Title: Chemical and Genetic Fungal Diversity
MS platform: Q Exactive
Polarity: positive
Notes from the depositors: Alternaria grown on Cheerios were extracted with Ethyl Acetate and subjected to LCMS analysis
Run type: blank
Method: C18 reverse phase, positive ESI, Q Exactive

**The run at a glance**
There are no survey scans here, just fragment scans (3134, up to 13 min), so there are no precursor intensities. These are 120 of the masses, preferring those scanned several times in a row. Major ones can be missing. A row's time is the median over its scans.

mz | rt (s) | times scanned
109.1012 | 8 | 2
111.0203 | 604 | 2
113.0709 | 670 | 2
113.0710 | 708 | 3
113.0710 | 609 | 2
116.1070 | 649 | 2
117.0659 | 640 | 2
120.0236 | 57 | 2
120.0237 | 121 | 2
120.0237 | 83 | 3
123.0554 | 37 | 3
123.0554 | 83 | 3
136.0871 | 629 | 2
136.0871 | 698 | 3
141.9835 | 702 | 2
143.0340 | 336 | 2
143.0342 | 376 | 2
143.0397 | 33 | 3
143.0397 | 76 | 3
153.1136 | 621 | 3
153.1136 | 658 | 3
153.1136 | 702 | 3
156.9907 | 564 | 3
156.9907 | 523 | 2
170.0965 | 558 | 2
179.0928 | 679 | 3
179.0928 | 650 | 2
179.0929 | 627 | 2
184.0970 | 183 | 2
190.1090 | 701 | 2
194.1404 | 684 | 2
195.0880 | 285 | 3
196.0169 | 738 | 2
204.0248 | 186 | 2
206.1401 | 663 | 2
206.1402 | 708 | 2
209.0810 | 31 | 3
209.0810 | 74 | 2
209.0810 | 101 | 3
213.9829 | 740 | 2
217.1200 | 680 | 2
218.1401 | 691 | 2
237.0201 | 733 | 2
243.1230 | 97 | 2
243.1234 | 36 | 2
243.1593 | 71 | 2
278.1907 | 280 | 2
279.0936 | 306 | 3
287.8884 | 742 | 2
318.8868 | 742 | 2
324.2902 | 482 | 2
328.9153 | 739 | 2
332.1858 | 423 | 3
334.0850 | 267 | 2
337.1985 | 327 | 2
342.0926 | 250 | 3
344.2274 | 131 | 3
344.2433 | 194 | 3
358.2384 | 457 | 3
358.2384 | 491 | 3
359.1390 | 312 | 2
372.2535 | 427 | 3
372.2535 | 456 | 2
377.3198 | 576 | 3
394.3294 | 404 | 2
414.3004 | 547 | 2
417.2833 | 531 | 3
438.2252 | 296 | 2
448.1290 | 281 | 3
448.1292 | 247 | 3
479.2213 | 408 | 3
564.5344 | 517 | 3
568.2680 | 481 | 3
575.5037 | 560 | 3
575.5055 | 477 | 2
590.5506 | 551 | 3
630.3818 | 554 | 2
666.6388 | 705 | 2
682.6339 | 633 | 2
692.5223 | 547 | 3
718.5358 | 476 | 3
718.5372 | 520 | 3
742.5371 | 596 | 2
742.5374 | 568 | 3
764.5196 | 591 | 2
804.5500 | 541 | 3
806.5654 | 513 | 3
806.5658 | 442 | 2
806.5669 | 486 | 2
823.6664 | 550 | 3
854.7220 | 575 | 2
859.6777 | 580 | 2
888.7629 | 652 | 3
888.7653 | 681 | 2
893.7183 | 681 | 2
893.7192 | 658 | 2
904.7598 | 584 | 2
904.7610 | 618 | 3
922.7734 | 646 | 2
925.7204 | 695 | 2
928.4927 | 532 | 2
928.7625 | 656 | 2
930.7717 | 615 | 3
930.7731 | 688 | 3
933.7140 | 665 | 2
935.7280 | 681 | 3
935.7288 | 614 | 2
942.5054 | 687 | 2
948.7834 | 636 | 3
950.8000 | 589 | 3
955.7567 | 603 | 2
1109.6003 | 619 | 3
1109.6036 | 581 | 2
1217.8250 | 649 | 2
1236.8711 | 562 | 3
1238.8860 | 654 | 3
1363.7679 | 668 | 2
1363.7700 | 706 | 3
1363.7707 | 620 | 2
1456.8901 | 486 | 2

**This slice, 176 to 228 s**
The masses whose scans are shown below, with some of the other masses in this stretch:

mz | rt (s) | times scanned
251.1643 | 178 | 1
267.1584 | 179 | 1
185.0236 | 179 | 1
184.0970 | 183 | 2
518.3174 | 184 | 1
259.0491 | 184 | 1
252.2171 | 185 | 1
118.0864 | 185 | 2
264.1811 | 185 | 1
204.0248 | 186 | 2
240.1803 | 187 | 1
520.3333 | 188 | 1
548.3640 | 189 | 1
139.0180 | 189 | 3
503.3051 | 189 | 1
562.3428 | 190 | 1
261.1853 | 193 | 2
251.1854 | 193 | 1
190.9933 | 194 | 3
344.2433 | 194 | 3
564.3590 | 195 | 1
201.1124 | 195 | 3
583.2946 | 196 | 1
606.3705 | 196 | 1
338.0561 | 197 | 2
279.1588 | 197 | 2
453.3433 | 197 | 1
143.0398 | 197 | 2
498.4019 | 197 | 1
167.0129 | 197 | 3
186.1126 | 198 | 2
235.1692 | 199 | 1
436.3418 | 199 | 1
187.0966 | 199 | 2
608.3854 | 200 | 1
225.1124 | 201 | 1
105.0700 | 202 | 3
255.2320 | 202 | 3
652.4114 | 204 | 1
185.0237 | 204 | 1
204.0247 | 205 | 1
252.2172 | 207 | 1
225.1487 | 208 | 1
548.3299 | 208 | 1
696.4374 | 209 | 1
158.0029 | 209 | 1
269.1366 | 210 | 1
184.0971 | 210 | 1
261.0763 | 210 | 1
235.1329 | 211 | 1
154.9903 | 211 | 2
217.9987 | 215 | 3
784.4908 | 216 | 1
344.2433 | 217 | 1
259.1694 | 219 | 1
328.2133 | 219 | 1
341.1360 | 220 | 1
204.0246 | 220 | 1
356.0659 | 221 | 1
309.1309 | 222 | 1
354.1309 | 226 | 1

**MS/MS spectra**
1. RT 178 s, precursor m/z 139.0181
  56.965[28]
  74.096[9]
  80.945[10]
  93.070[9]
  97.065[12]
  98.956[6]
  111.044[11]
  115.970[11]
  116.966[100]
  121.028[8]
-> No confident formula. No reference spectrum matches.

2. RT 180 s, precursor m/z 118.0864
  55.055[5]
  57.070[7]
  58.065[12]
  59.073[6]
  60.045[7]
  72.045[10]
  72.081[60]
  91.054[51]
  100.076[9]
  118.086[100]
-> The ion is C5H12NO2+.
Fragment ions:
55.055 C4H7+
57.070 C4H9+
58.065 C3H8N+
60.045 C2H6NO+
72.045 C3H6NO+
72.081 C4H10N+
100.076 C5H10NO+
118.086 C5H12NO2+ (precursor)

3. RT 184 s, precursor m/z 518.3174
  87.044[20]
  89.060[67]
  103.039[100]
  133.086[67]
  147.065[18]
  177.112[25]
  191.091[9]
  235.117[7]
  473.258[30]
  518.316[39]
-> Likely formula C22H44O12 ([M+NH4]+, ion C22H48NO12+). Class: Carboxylic acids and derivatives.
Chance of each structure for C22H44O12 [M+NH4]+:
0.20 CCOC(=O)COCCOCCOCCOCCOCCOCCOCCOCCOCCO (in silico)
0.03 COC(=O)CCOCCOCCOCCOCCOCCOCCOCCOCCOCCO
0.77 none of these
Fragment ions:
87.044 C4H7O2+
89.060 C4H9O2+
103.039 C4H7O3+
133.086 C6H13O3+
147.065 C6H11O4+
177.112 C8H17O4+
191.091 C8H15O5+
235.117 C10H19O6+
473.258 C20H41O12+
518.316 C22H48NO12+ (precursor)

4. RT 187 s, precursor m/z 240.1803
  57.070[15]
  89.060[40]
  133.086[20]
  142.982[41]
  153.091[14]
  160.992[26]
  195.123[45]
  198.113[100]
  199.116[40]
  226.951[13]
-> Tentative composition C10H26NO5+. This scan alone may not settle the call. Some main peaks are unassigned, so the spectrum may be mixed.

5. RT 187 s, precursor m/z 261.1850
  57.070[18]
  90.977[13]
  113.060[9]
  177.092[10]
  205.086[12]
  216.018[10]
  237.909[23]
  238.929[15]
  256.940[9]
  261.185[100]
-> Tentative composition C17H25O2+.

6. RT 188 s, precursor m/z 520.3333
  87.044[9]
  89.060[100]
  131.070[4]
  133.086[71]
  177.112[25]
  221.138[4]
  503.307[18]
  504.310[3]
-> Level 2: undecaethylene glycol | C22H46O12 | [M+NH4]+ | OCCOCCOCCOCCOCCOCCOCCOCCOCCOCCOCCO Regioisomers cannot be ruled out by MS2.
Fragment ions:
87.044 C4H7O2+
89.060 C4H9O2+ (*CCOCCO)
131.070 C6H11O3+
133.086 C6H13O3+ (*CCOCCOCCO)
177.112 C8H17O4+ (*CCOCCOCCOCCO)
221.138 C10H21O5+ (*CCOCCOCCOCCOCCO)
503.307 C22H47O12+

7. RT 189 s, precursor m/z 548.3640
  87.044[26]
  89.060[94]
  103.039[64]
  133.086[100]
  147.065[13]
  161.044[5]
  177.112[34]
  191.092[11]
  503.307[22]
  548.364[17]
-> Likely formula C24H50O12 ([M+NH4]+, ion C24H54NO12+). Class: Organooxygen compounds.
Fragment ions:
87.044 C4H7O2+
89.060 C4H9O2+
103.039 C4H7O3+
133.086 C6H13O3+
147.065 C6H11O4+
161.044 C6H9O5+
177.112 C8H17O4+
191.092 C8H15O5+
503.307 C22H47O12+
548.364 C24H54NO12+ (precursor)

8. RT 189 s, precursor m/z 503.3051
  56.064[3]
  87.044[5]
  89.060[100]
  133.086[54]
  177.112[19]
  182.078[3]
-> Comes out with scan 6, and together they fit one molecule, C22H46O12, as [M+NH4]+ there and [M+H]+ here. C22H46O12, seen as [M+H]+; assigned to undecaethylene glycol, OCCOCCOCCOCCOCCOCCOCCOCCOCCOCCOCCO.
Chance of each structure for C22H46O12 [M+H]+:
0.95 undecaethylene glycol, OCCOCCOCCOCCOCCOCCOCCOCCOCCOCCOCCO
0.05 none of these
Fragment ions:
87.044 C4H7O2+
89.060 C4H9O2+ (*CCOCCO)
133.086 C6H13O3+ (*CCOCCOCCO)
177.112 C8H17O4+ (*CCOCCOCCOCCO)

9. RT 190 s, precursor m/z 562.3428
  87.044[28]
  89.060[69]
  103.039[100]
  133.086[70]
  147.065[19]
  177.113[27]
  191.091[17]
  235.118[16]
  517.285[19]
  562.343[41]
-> Likely formula C24H48O13 ([M+NH4]+, ion C24H52NO13+). Class: Carboxylic acids and derivatives.
Chance of each structure for C24H48O13 [M+NH4]+:
0.19 CCOC(=O)COCCOCCOCCOCCOCCOCCOCCOCCOCCOCCO (in silico)
0.03 COC(=O)CCOCCOCCOCCOCCOCCOCCOCCOCCOCCOCCO
0.78 none of these
Fragment ions:
87.044 C4H7O2+
89.060 C4H9O2+
103.039 C4H7O3+
133.086 C6H13O3+
147.065 C6H11O4+
177.113 C8H17O4+
191.091 C8H15O5+
235.118 C10H19O6+
517.285 C22H45O13+
562.343 C24H52NO13+ (precursor)

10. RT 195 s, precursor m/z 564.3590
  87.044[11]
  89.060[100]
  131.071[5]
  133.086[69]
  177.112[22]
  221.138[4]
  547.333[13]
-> Neutral formula C24H50O13 ([M+NH4]+); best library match dodecaethylene glycol, SMILES OCCOCCOCCOCCOCCOCCOCCOCCOCCOCCOCCOCCO. Belongs to Organooxygen compounds.
Fragment ions:
87.044 C4H7O2+
89.060 C4H9O2+ (*CCOCCO)
131.071 C6H11O3+
133.086 C6H13O3+ (*CCOCCOCCO)
177.112 C8H17O4+ (*CCOCCOCCOCCO)
221.138 C10H21O5+ (*CCOCCOCCOCCOCCO)
547.333 C24H51O13+

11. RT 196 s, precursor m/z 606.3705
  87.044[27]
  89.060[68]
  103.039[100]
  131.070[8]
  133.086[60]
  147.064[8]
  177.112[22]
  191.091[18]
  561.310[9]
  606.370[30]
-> Likely formula C26H52O14 ([M+NH4]+, ion C26H56NO14+).
Chance of each structure for C26H52O14 [M+NH4]+:
0.11 CCOC(=O)COCCOCCOCCOCCOCCOCCOCCOCCOCCOCCOCCO (in silico)
0.06 COC(=O)CCOCCOCCOCCOCCOCCOCCOCCOCCOCCOCCOCCO
0.83 none of these
Fragment ions:
87.044 C4H7O2+
89.060 C4H9O2+
103.039 C4H7O3+
131.070 C6H11O3+
133.086 C6H13O3+
147.064 C6H11O4+
177.112 C8H17O4+
191.091 C8H15O5+
561.310 C24H49O14+
606.370 C26H56NO14+ (precursor)

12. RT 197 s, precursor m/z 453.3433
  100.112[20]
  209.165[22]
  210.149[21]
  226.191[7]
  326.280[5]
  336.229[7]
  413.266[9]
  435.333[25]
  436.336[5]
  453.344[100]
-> The ion is C24H45N4O4+. Class: Lactams.
Fragment ions:
100.112 C6H14N+
209.165 C12H21N2O+
210.149 C12H20NO2+
226.191 C12H24N3O+
326.280 C18H36N3O2+
336.229 C18H30N3O3+
435.333 C24H43N4O3+
453.344 C24H45N4O4+ (precursor)

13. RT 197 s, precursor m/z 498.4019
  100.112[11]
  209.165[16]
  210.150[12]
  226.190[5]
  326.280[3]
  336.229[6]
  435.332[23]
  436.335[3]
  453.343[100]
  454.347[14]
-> Neutral losses: C2H7N to 453.343. Small ions: 100.112 C6H14N+. No confident formula. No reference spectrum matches.

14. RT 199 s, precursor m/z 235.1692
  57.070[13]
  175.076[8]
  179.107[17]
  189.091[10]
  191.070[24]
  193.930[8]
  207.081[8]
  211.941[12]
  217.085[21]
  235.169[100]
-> Tentative composition C15H23O2+.

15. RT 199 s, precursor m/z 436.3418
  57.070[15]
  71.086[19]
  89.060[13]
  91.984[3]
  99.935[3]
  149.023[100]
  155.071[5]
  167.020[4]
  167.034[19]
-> Likely formula C26H42O4 ([M+NH4]+, ion C26H46NO4+). Class: Benzene and substituted derivatives.
Chance of each structure for C26H42O4 [M+NH4]+:
0.11 Dinonyl phthalate, CCCCCCCCCOC(=O)c1ccccc1C(=O)OCCCCCCCCC
0.05 Octyl decyl phthalate, CCCCCCCCCCOC(=O)c1ccccc1C(=O)OCCCCCCCC
0.04 1-O-heptyl 2-O-undecyl benzene-1,2-dicarboxylate, CCCCCCCCCCCOC(=O)c1ccccc1C(=O)OCCCCCCC
0.03 bis(2-ethylheptyl) benzene-1,2-dicarboxylate, CCCCCC(CC)COC(=O)c1ccccc1C(=O)OCC(CC)CCCCC
0.77 none of these
Fragment ions:
57.070 C4H9+
71.086 C5H11+
149.023 C8H5O3+
155.071 C8H11O3+
167.034 C8H7O4+

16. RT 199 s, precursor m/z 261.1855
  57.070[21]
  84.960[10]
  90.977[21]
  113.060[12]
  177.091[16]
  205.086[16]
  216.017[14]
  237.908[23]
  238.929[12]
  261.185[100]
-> Small ions: 113.060 C6H9O2+, 57.070 C4H9+. No confident formula. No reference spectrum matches.

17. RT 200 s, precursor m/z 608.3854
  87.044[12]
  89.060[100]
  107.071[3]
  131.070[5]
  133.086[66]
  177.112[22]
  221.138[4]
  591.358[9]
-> [M+NH4]+ of C26H54O14. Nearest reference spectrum HO-PEG13-OH, OCCOCCOCCOCCOCCOCCOCCOCCOCCOCCOCCOCCOCCO; the fit is partial, so an isomer is as likely.
Fragment ions:
87.044 C4H7O2+
89.060 C4H9O2+
133.086 C6H13O3+
177.112 C8H17O4+
221.138 C10H21O5+

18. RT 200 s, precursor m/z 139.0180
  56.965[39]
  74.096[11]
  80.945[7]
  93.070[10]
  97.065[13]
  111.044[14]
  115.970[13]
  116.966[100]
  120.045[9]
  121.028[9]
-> No confident formula. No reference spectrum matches.

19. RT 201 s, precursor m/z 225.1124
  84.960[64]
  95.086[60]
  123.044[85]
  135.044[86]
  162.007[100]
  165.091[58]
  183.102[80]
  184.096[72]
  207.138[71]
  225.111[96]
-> Likely formula C12H16O4 ([M+H]+, ion C12H17O4+).
Fragment ions:
95.086 C7H11+
123.044 C7H7O2+
135.044 C8H7O2+
165.091 C10H13O2+
183.102 C10H15O3+
225.111 C12H17O4+ (precursor)

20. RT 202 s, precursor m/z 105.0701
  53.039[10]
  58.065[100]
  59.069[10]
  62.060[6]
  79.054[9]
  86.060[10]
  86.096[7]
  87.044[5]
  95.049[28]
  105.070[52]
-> The ion is C8H9+.

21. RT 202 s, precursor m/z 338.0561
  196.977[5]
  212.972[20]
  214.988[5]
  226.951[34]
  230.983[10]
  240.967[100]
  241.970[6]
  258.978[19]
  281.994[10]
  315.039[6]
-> Likely inorganic or metal-containing ion.

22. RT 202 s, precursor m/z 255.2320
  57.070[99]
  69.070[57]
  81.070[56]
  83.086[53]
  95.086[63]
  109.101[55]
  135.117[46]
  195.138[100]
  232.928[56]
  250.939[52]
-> The ion is C16H31O2+.
Fragment ions:
57.070 C4H9+
69.070 C5H9+
81.070 C6H9+
83.086 C6H11+
95.086 C7H11+
109.101 C8H13+
135.117 C10H15+

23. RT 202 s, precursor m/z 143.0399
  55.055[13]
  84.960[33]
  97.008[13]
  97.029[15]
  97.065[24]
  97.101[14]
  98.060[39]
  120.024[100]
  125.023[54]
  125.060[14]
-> Small ions: 98.060 C5H8NO+, 97.065 C6H9O+. No confident formula. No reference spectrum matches.

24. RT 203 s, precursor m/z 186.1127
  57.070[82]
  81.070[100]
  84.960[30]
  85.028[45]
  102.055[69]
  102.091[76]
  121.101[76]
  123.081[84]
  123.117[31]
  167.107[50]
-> Likely formula C9H15NO3 ([M+H]+, ion C9H16NO3+).
Chance of each structure for C9H15NO3 [M+H]+:
0.07 CC(=O)CC(=O)NC(=O)CC(C)C (in silico)
0.06 2-methyl-N-(3-oxobutanoyl)butanamide, CCC(C)C(=O)NC(=O)CC(C)=O
0.04 N-(3-oxobutanoyl)pentanamide, CCCCC(=O)NC(=O)CC(C)=O
0.83 none of these
Fragment ions:
57.070 C4H9+
81.070 C6H9+
85.028 C4H5O2+
102.055 C4H8NO2+
102.091 C5H12NO+
123.081 C8H11O+

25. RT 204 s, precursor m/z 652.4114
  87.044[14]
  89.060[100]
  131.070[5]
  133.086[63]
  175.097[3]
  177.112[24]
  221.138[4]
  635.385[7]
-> [M+NH4]+ of C28H58O15. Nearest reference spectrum HO-PEG14-OH, OCCOCCOCCOCCOCCOCCOCCOCCOCCOCCOCCOCCOCCOCCO; the fit is partial, so an isomer is as likely.
Fragment ions:
87.044 C4H7O2+
89.060 C4H9O2+
131.070 C6H11O3+
133.086 C6H13O3+
175.097 C8H15O4+
177.112 C8H17O4+
221.138 C10H21O5+
635.385 C28H59O15+

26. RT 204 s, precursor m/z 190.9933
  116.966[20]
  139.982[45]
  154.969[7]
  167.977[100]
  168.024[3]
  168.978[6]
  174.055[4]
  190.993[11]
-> Likely inorganic or metal-containing ion.

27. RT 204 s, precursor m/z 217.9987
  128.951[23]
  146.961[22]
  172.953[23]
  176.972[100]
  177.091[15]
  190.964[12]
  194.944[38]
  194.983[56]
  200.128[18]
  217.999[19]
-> Likely inorganic or metal-containing ion.

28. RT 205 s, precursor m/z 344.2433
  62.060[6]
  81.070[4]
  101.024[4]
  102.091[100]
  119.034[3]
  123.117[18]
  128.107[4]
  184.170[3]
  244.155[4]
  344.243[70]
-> The ion is C18H34NO5+. Class: Fatty Acyls.
Fragment ions:
62.060 C2H8NO+
101.024 C4H5O3+
102.091 C5H12NO+
123.117 C9H15+
128.107 C7H14NO+
244.155 C12H22NO4+
344.243 C18H34NO5+ (precursor)

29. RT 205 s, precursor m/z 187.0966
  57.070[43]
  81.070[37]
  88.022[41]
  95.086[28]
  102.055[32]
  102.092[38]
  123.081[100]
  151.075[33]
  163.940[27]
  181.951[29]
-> Likely formula C9H14O4 ([M+H]+, ion C9H15O4+).
Fragment ions:
57.070 C4H9+
81.070 C6H9+
95.086 C7H11+
123.081 C8H11O+
151.075 C9H11O2+

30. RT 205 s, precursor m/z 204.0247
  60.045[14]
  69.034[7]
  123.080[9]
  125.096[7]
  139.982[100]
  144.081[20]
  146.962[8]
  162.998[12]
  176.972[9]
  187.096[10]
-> No confident formula. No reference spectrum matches.

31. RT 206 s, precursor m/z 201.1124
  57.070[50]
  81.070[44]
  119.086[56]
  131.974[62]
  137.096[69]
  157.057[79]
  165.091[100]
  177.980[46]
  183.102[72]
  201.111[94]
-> Neutral losses: H2O to 183.102, 2 H2O to 165.091, CH2O2 + H2O to 137.096. Small ions: 137.096 C9H13O+, 81.070 C6H9+, 57.070 C4H9+. No confident formula. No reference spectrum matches.

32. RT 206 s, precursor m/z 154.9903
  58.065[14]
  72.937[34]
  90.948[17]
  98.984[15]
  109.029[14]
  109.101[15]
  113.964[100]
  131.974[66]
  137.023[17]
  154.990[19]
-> Likely iron adduct ion: FeC4H7N2O+.

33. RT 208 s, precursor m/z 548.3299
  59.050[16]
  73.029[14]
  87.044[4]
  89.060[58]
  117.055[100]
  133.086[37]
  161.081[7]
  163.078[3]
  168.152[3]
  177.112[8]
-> Likely COC(=O)COCCOCCOCCOCCOCCOCCOCCOCCOCCOCCO (C23H46O13, [M+NH4]+). Class: Carboxylic acids and derivatives.
Chance of each structure for C23H46O13 [M+NH4]+:
0.72 COC(=O)COCCOCCOCCOCCOCCOCCOCCOCCOCCOCCO
0.04 O=C(O)CCOCCOCCOCCOCCOCCOCCOCCOCCOCCOCCO
0.24 none of these
Fragment ions:
59.050 C3H7O+
73.029 C3H5O2+
89.060 C4H9O2+ (*CCOCCO)
117.055 C5H9O3+
133.086 C6H13O3+ (*CCOCCOCCO)
161.081 C7H13O4+
177.112 C8H17O4+ (*CCOCCOCCOCCO)

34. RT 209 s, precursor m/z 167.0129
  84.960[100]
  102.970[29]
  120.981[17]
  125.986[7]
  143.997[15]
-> Likely inorganic or metal-containing ion.

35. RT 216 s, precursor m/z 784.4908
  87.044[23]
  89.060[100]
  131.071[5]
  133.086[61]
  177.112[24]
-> Likely HO-PEG17-OH, OCCOCCOCCOCCOCCOCCOCCOCCOCCOCCOCCOCCOCCOCCOCCOCCOCCO (C34H70O18, [M+NH4]+).
Chance of each structure for C34H70O18 [M+NH4]+:
0.87 HO-PEG17-OH, OCCOCCOCCOCCOCCOCCOCCOCCOCCOCCOCCOCCOCCOCCOCCOCCOCCO
0.13 none of these
Fragment ions:
87.044 C4H7O2+
89.060 C4H9O2+ (*CCOCCO)
131.071 C6H11O3+
133.086 C6H13O3+ (*CCOCCOCCO)
177.112 C8H17O4+ (*CCOCCOCCOCCO)

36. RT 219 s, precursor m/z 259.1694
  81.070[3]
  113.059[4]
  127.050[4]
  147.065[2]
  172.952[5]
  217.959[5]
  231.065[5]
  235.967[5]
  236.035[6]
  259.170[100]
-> Tentative composition C17H23O2+. May be an in-source fragment.

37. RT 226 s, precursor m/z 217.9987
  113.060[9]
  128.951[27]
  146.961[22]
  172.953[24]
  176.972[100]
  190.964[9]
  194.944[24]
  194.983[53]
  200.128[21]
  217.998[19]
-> Likely inorganic or metal-containing ion.

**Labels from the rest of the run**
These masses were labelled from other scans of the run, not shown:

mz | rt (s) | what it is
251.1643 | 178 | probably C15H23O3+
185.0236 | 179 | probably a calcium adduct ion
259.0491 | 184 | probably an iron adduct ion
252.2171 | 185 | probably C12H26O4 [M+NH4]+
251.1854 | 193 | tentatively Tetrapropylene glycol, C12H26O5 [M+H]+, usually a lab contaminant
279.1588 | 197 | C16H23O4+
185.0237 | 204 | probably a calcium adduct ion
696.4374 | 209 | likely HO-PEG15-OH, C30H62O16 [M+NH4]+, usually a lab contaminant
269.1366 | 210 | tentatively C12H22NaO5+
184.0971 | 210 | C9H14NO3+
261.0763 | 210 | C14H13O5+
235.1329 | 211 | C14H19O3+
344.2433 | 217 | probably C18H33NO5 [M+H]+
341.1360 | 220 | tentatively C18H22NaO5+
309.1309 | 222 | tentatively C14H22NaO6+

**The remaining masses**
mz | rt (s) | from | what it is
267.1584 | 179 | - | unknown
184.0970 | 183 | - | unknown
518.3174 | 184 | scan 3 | probably C22H44O12 [M+NH4]+
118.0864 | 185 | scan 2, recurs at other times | C5H12NO2+ (perhaps background, or a peak's tail)
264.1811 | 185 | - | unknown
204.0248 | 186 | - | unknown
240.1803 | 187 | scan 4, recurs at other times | tentatively C10H26NO5+ (the spectrum may be mixed) (perhaps background, or a peak's tail)
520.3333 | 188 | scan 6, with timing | probably [M+NH4]+ of the molecule that gives 503.3051 (undecaethylene glycol), usually a lab contaminant
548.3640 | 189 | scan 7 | probably C24H50O12 [M+NH4]+
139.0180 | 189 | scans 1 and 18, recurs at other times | unknown (perhaps background, or a peak's tail)
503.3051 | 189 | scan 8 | undecaethylene glycol, C22H46O12 [M+H]+, usually a lab contaminant
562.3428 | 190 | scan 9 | probably C24H48O13 [M+NH4]+
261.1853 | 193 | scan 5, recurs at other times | tentatively C17H25O2+ (perhaps background, or a peak's tail)
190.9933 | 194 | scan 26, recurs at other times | probably an inorganic or metal-containing ion (perhaps background, or a peak's tail)
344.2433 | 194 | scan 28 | C18H34NO5+
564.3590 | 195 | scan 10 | putatively dodecaethylene glycol, C24H50O13 [M+NH4]+, usually a lab contaminant
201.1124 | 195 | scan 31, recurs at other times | unknown (perhaps background, or a peak's tail)
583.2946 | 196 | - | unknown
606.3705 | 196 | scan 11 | probably C26H52O14 [M+NH4]+
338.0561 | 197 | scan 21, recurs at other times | probably an inorganic or metal-containing ion (perhaps background, or a peak's tail)
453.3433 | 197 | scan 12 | C24H45N4O4+
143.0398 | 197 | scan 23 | unknown
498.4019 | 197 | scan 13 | unknown
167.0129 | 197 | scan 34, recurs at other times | probably an inorganic or metal-containing ion (perhaps background, or a peak's tail)
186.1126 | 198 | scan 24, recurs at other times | probably C9H15NO3 [M+H]+ (perhaps background, or a peak's tail)
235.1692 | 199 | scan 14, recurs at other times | tentatively C15H23O2+ (perhaps background, or a peak's tail)
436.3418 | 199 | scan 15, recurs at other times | probably C26H42O4 [M+NH4]+ (perhaps background, or a peak's tail)
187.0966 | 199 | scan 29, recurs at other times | probably C9H14O4 [M+H]+ (perhaps background, or a peak's tail)
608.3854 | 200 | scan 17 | tentatively HO-PEG13-OH or an isomer, C26H54O14 [M+NH4]+, usually a lab contaminant
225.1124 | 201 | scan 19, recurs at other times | probably C12H16O4 [M+H]+ (perhaps background, or a peak's tail)
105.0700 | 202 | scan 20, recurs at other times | probably C8H9+ (perhaps background, or a peak's tail)
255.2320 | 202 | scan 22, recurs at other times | C16H31O2+ (perhaps background, or a peak's tail)
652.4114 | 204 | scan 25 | tentatively HO-PEG14-OH or an isomer, C28H58O15 [M+NH4]+, usually a lab contaminant
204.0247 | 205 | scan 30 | unknown
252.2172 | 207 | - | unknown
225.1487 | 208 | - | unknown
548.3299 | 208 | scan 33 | likely COC(=O)COCCOCCOCCOCCOCCOCCOCCOCCOCCOCCO, C23H46O13 [M+NH4]+, usually a lab contaminant
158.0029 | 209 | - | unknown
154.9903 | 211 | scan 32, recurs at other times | probably an iron adduct ion (perhaps background, or a peak's tail)
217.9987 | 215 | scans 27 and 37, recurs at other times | probably an inorganic or metal-containing ion (perhaps background, or a peak's tail)
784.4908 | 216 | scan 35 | likely HO-PEG17-OH, C34H70O18 [M+NH4]+, usually a lab contaminant
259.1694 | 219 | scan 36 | tentatively C17H23O2+
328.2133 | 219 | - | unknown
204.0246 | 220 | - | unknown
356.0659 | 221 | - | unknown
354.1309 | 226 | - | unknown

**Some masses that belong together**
- At 189 s, 2 masses probably come from one molecule, undecaethylene glycol (C22H46O12), usually a lab contaminant: 503.3051 [M+H]+ and 520.3333 [M+NH4]+.